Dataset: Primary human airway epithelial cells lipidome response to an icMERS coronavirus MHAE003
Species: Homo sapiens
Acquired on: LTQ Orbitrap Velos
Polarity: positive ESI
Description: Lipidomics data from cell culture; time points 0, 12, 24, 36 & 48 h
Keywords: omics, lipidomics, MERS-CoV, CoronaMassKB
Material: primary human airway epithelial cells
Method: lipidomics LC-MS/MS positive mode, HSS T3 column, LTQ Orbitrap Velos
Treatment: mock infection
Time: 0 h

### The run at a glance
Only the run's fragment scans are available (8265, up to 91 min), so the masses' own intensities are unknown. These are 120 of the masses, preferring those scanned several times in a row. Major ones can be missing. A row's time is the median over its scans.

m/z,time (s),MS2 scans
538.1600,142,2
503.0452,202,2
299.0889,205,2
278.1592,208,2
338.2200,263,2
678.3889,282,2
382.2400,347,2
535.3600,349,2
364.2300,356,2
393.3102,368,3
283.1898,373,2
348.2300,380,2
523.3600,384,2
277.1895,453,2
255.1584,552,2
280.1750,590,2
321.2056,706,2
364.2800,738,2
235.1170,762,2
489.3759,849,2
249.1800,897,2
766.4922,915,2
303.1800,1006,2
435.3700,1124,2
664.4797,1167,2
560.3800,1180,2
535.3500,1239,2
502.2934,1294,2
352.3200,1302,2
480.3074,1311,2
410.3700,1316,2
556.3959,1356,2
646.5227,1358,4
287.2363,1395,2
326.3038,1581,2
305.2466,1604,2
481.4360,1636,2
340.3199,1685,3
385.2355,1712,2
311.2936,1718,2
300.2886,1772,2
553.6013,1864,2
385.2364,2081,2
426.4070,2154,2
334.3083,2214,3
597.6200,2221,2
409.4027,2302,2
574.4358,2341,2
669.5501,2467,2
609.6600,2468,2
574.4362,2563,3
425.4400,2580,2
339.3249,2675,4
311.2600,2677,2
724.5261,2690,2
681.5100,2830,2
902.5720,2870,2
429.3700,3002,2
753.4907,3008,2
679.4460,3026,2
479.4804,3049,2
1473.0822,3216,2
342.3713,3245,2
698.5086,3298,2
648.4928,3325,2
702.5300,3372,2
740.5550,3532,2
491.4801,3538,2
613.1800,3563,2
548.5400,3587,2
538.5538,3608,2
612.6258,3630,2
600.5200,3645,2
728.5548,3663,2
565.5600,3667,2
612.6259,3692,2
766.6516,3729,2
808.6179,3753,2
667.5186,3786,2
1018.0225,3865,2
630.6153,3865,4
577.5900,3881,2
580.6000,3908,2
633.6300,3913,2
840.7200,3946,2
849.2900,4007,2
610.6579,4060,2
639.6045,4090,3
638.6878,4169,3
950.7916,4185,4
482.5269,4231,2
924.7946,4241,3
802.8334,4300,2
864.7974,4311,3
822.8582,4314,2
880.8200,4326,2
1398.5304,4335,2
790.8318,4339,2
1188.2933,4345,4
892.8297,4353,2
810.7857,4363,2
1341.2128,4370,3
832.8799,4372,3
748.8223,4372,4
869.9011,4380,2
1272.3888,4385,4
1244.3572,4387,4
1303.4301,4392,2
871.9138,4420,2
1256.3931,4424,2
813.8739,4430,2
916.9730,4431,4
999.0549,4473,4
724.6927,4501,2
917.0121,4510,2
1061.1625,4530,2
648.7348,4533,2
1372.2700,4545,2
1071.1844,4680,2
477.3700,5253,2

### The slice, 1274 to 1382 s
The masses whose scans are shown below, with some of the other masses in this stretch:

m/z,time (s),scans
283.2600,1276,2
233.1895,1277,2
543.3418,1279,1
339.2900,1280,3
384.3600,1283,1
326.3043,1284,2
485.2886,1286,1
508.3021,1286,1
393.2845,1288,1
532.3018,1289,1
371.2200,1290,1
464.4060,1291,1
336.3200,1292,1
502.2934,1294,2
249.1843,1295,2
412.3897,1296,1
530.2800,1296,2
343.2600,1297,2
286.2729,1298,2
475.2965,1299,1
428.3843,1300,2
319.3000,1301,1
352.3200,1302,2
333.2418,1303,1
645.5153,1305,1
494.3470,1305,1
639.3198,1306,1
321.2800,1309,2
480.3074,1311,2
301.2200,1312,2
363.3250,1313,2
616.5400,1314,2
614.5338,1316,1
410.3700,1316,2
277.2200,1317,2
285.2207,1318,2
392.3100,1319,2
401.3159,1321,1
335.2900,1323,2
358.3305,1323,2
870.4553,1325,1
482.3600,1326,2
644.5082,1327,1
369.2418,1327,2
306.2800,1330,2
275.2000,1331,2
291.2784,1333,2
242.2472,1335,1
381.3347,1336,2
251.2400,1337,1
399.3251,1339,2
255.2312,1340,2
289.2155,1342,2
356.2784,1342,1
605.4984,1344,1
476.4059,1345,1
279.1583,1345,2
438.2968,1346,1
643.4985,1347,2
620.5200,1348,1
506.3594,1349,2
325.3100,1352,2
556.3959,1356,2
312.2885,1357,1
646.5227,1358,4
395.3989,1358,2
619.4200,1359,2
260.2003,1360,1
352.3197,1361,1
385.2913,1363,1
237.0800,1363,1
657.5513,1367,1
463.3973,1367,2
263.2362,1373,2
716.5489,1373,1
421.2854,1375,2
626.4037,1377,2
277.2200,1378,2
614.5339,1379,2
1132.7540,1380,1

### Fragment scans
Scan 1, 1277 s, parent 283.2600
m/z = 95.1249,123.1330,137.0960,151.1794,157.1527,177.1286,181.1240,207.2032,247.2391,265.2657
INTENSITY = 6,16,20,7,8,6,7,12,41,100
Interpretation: The ion is C18H35O2+. A better scan would help confirm this. Much of the strong signal is not assigned to this ion.

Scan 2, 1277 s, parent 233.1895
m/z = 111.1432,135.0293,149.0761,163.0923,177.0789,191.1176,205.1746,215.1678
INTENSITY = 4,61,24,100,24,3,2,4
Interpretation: The ion is C16H25O+. A better scan would help confirm this. Much of the strong signal is not assigned to this ion.

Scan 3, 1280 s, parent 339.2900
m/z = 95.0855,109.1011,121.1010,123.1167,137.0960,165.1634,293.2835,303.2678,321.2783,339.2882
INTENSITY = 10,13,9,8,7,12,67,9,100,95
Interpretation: Likely formula C21H38O3 ([M+H]+, ion C21H39O3+).
Assigned peaks:
95.0855 = C7H11+
109.1011 = C8H13+
121.1010 = C9H13+
123.1167 = C9H15+
137.0960 = C9H13O+
165.1634 = C12H21+
293.2835 = C20H37O+
303.2678 = C21H35O+
321.2783 = C21H37O2+
339.2882 = C21H39O3+ (precursor)

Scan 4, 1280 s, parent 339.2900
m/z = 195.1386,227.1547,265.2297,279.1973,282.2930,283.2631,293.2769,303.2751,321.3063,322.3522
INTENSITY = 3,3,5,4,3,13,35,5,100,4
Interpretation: The ion is C21H39O3+. A better scan would help confirm this. Much of the strong signal is not assigned to this ion.

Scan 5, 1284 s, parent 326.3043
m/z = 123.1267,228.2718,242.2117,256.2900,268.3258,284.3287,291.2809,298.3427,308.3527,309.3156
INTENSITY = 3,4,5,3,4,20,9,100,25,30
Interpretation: The ion is C20H40NO2+. Much of the strong signal is not assigned to this ion.

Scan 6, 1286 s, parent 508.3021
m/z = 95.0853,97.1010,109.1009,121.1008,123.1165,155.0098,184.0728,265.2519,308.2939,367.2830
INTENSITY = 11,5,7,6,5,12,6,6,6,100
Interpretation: The ion is C24H47NO8P+. Likely class: Glycerophospholipids.
Assigned peaks:
95.0853 = C7H11+
97.1010 = C7H13+
109.1009 = C8H13+
121.1008 = C9H13+
123.1165 = C9H15+
155.0098 = C3H8O5P+
184.0728 = C5H15NO4P+
265.2519 = C18H33O+
308.2939 = C20H38NO+
367.2830 = C22H39O4+

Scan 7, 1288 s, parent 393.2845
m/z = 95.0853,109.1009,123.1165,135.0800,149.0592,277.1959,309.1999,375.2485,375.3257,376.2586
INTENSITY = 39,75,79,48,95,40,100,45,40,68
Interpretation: Precursor loses NH3 to 376.2586. Low-mass fragments fit 123.1165 C9H15+, 109.1009 C8H13+, 95.0853 C7H11+. No confident formula. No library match.

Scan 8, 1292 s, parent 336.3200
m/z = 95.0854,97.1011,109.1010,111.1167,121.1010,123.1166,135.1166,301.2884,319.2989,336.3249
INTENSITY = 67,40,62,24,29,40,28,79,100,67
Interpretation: Low-mass fragments fit 135.1166 C10H15+, 123.1166 C9H15+, 121.1010 C9H13+, 111.1167 C8H15+, 109.1010 C8H13+, 97.1011 C7H13+, 95.0854 C7H11+. No confident formula. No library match.

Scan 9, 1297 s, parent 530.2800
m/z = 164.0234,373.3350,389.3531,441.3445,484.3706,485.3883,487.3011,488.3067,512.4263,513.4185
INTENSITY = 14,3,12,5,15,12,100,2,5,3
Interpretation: The ion is C24H46NNaO8P+. A better scan would help confirm this. Much of the strong signal is not assigned to this ion.

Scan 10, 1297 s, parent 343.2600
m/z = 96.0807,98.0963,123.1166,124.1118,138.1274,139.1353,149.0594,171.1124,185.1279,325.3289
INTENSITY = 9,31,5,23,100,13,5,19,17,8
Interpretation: Ion formula probably C21H36NaO2+. This ion alone may not settle the call. Much of the strong signal is not assigned to this ion.

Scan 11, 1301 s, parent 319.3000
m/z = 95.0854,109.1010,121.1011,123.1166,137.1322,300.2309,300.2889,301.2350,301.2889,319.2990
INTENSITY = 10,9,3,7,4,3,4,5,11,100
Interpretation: The ion is C22H39O+. Likely class: Fatty Acyls.
Assigned peaks:
95.0854 = C7H11+
109.1010 = C8H13+
121.1011 = C9H13+
123.1166 = C9H15+
137.1322 = C10H17+
301.2889 = C22H37+
319.2990 = C22H39O+ (precursor)

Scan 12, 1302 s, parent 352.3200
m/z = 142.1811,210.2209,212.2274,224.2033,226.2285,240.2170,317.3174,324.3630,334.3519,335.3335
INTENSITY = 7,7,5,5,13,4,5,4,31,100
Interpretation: The ion is C22H42NO2+. A better scan would help confirm this. Much of the strong signal is not assigned to this ion.

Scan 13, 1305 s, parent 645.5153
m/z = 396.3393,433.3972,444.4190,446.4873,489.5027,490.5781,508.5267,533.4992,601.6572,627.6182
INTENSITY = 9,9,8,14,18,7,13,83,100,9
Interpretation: Likely inorganic or metal-containing ion.

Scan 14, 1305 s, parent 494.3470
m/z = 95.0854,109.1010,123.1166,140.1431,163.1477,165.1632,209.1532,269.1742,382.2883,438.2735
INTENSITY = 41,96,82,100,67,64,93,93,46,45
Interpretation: The ion is C28H48NO6+.
Assigned peaks:
95.0854 = C7H11+
109.1010 = C8H13+
123.1166 = C9H15+
163.1477 = C12H19+
165.1632 = C12H21+
209.1532 = C13H21O2+
269.1742 = C15H25O4+

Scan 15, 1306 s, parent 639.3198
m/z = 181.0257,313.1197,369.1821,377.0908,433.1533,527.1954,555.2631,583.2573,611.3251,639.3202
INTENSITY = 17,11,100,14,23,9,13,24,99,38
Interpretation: Precursor loses CO to 611.3251, C4H8 to 583.2573. No confident formula. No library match.

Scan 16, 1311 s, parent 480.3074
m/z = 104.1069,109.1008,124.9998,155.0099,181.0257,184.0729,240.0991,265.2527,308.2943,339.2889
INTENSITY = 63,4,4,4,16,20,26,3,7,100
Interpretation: The ion is C23H47NO7P+.
Assigned peaks:
104.1069 = C5H14NO+
124.9998 = C2H6O4P+
181.0257 = C5H10O5P+
184.0729 = C5H15NO4P+
240.0991 = C8H19NO5P+
308.2943 = C20H38NO+
339.2889 = C21H39O3+

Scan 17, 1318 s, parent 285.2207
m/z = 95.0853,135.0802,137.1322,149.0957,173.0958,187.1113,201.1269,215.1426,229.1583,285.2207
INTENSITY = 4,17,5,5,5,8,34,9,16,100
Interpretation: The ion is C20H29O+.
Assigned peaks:
95.0853 = C7H11+
135.0802 = C9H11O+
137.1322 = C10H17+
149.0957 = C10H13O+
173.0958 = C12H13O+
187.1113 = C13H15O+
201.1269 = C14H17O+
215.1426 = C15H19O+
229.1583 = C16H21O+
285.2207 = C20H29O+ (precursor)

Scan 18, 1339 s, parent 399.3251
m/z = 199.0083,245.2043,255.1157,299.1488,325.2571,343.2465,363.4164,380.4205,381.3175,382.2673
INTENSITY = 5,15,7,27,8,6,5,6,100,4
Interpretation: The ion is C27H43O2+. A better scan would help confirm this.

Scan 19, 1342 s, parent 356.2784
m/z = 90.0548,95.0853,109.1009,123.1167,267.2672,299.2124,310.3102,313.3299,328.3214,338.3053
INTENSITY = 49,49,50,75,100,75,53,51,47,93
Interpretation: Ion formula probably C20H38NO4+.

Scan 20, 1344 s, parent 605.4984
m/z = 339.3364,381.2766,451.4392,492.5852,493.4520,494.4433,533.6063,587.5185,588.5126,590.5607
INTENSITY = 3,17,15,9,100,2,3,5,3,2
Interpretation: Likely inorganic or metal-containing ion. A better scan would help confirm this.

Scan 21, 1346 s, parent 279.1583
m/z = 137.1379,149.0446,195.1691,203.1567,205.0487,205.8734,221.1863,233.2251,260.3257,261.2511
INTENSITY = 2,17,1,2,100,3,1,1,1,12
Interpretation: The ion is C16H23O4+. A better scan would help confirm this. Much of the strong signal is not assigned to this ion.

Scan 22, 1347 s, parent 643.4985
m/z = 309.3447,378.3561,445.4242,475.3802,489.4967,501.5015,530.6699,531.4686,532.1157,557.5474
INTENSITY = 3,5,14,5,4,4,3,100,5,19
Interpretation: Likely inorganic or metal-containing ion. A better scan would help confirm this.

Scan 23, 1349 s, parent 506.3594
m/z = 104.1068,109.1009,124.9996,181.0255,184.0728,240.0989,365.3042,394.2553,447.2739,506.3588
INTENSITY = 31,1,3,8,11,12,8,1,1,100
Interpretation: Likely formula C26H52NO6P ([M+H]+, ion C26H53NO6P+).
Assigned peaks:
104.1068 = C5H14NO+
124.9996 = C2H6O4P+
181.0255 = C5H10O5P+
184.0728 = C5H15NO4P+
240.0989 = C8H19NO5P+
365.3042 = C23H41O3+
506.3588 = C26H53NO6P+ (precursor)

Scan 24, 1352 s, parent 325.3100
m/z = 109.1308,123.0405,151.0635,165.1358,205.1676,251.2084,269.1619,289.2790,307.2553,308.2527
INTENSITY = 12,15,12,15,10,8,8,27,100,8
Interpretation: The ion is C21H41O2+. A better scan would help confirm this. Much of the strong signal is not assigned to this ion.

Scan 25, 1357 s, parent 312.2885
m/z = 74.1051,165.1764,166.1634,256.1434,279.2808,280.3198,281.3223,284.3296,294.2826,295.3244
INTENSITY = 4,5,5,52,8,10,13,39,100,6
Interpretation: Ion formula probably C19H38NO2+.

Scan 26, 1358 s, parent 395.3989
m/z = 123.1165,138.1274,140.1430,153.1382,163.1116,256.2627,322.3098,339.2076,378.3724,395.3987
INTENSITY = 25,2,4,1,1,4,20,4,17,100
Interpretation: Tentatively N-(2,2,6,6-tetramethylpiperidin-4-yl)hexadecanamide, CCCCCCCCCCCCCCCC(=O)NC1CC(C)(C)NC(C)(C)C1 or a related isomer (C25H50N2O, [M+H]+).
Assigned peaks:
123.1165 = C9H15+
138.1274 = C9H16N+
140.1430 = C9H18N+
153.1382 = C9H17N2+
163.1116 = C11H15O+
256.2627 = C16H34NO+
322.3098 = C21H40NO+
378.3724 = C25H48NO+
395.3987 = C25H51N2O+ (precursor)

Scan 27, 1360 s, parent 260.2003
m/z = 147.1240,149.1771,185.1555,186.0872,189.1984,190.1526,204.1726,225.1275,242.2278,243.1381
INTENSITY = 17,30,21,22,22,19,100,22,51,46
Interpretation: No confident formula. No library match.

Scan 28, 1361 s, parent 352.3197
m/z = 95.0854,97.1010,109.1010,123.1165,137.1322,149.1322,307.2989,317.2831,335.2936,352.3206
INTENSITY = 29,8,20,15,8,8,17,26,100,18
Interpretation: The ion is C22H42NO2+.
Assigned peaks:
95.0854 = C7H11+
97.1010 = C7H13+
109.1010 = C8H13+
123.1165 = C9H15+
137.1322 = C10H17+
149.1322 = C11H17+
307.2989 = C21H39O+
317.2831 = C22H37O+
335.2936 = C22H39O2+
352.3206 = C22H42NO2+ (precursor)

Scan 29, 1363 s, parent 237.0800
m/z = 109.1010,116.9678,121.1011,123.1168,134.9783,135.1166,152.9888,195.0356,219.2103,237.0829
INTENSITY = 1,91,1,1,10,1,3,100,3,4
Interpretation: Likely inorganic or metal-containing ion.

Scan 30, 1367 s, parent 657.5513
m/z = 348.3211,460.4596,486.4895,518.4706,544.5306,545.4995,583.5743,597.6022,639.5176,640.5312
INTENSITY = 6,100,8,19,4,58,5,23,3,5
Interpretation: Likely inorganic or metal-containing ion. A better scan would help confirm this.

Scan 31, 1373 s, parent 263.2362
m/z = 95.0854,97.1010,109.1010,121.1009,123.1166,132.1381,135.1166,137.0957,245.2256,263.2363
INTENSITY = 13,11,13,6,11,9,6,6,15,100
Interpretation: The ion is C18H31O+.
Assigned peaks:
95.0854 = C7H11+
97.1010 = C7H13+
109.1010 = C8H13+
121.1009 = C9H13+
123.1166 = C9H15+
135.1166 = C10H15+
137.0957 = C9H13O+
245.2256 = C18H29+
263.2363 = C18H31O+ (precursor)

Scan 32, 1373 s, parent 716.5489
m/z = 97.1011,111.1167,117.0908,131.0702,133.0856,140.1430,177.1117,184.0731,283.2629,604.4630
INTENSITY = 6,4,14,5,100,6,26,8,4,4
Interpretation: Tentatively CCCCCCCCCCCCCCOCCOCCOCCOCCOCCOCCOCCOCCOCCOCCOCCO or a related isomer (C36H74O12, [M+NH4]+).
Assigned peaks:
97.1011 = C7H13+
117.0908 = C6H13O2+
131.0702 = C6H11O3+
133.0856 = C6H13O3+
177.1117 = C8H17O4+

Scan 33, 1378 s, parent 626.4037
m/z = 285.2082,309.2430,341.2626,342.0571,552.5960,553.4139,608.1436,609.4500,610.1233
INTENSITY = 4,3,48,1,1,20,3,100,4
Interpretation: The ion is C37H56NO7+. A better scan would help confirm this. Much of the strong signal is not assigned to this ion.

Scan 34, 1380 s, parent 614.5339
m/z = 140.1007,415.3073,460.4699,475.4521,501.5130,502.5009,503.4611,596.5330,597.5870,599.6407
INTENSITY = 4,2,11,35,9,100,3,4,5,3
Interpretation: Likely inorganic or metal-containing ion. A better scan would help confirm this.

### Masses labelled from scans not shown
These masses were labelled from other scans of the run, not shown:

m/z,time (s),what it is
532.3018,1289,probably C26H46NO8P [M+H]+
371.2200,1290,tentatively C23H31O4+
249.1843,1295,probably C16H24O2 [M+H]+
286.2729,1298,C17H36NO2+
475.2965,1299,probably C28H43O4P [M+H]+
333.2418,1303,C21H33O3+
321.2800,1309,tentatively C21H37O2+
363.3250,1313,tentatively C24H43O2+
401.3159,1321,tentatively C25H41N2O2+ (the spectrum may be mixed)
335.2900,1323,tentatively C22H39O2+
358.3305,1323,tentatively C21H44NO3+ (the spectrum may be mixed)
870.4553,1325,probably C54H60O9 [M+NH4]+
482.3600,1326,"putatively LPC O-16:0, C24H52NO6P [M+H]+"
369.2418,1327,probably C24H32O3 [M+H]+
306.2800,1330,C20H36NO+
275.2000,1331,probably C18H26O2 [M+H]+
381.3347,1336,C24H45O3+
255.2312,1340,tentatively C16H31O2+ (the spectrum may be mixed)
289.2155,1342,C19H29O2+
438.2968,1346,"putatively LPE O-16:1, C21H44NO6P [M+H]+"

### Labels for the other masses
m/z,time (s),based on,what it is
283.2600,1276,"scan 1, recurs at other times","probably C18H35O2+ (the spectrum may be mixed) (perhaps background, or a peak's tail)"
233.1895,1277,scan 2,probably C16H25O+ (the spectrum may be mixed)
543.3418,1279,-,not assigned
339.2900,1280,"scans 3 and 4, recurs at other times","probably C21H38O3 [M+H]+ (perhaps background, or a peak's tail)"
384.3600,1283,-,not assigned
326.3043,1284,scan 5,probably C20H40NO2+ (the spectrum may be mixed)
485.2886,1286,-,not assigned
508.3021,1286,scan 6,C24H47NO8P+
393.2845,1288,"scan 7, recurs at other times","not assigned (perhaps background, or a peak's tail)"
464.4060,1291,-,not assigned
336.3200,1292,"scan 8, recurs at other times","not assigned (perhaps background, or a peak's tail)"
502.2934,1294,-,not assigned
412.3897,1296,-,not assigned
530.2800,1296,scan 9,probably C24H46NNaO8P+ (the spectrum may be mixed)
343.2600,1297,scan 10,tentatively C21H36NaO2+ (the spectrum may be mixed)
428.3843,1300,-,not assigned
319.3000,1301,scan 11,C22H39O+
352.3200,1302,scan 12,probably C22H42NO2+ (the spectrum may be mixed)
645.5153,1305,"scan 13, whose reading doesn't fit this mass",not assigned
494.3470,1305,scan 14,C28H48NO6+
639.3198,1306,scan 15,not assigned
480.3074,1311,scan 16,C23H47NO7P+
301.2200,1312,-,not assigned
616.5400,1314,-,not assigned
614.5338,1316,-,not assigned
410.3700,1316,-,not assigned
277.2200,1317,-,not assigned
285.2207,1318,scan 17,C20H29O+
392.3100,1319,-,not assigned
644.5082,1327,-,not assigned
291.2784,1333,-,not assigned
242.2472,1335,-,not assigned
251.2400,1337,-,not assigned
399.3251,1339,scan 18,probably C27H43O2+
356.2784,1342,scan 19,tentatively C20H38NO4+
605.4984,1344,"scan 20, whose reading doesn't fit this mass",not assigned
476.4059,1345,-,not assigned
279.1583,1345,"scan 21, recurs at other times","probably C16H23O4+ (the spectrum may be mixed) (perhaps background, or a peak's tail)"
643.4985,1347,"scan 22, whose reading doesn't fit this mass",not assigned
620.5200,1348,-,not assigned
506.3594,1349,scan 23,probably C26H52NO6P [M+H]+
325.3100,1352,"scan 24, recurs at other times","probably C21H41O2+ (the spectrum may be mixed) (perhaps background, or a peak's tail)"
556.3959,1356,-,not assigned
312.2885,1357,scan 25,tentatively C19H38NO2+
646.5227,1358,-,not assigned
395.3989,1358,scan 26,"tentatively N-(2,2,6,6-tetramethylpiperidin-4-yl)hexadecanamide or an isomer, C25H50N2O [M+H]+, usually a lab contaminant"
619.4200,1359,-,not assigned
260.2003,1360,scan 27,not assigned
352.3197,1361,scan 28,C22H42NO2+
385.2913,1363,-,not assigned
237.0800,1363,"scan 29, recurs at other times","probably an inorganic or metal-containing ion (perhaps background, or a peak's tail)"
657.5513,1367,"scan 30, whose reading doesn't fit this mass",not assigned
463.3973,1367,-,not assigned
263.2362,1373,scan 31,C18H31O+
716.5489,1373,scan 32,"tentatively CCCCCCCCCCCCCCOCCOCCOCCOCCOCCOCCOCCOCCOCCOCCOCCO or an isomer, C36H74O12 [M+NH4]+, usually a lab contaminant"
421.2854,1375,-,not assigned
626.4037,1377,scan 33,probably C37H56NO7+ (the spectrum may be mixed)
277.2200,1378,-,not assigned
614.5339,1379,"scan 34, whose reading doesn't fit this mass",not assigned
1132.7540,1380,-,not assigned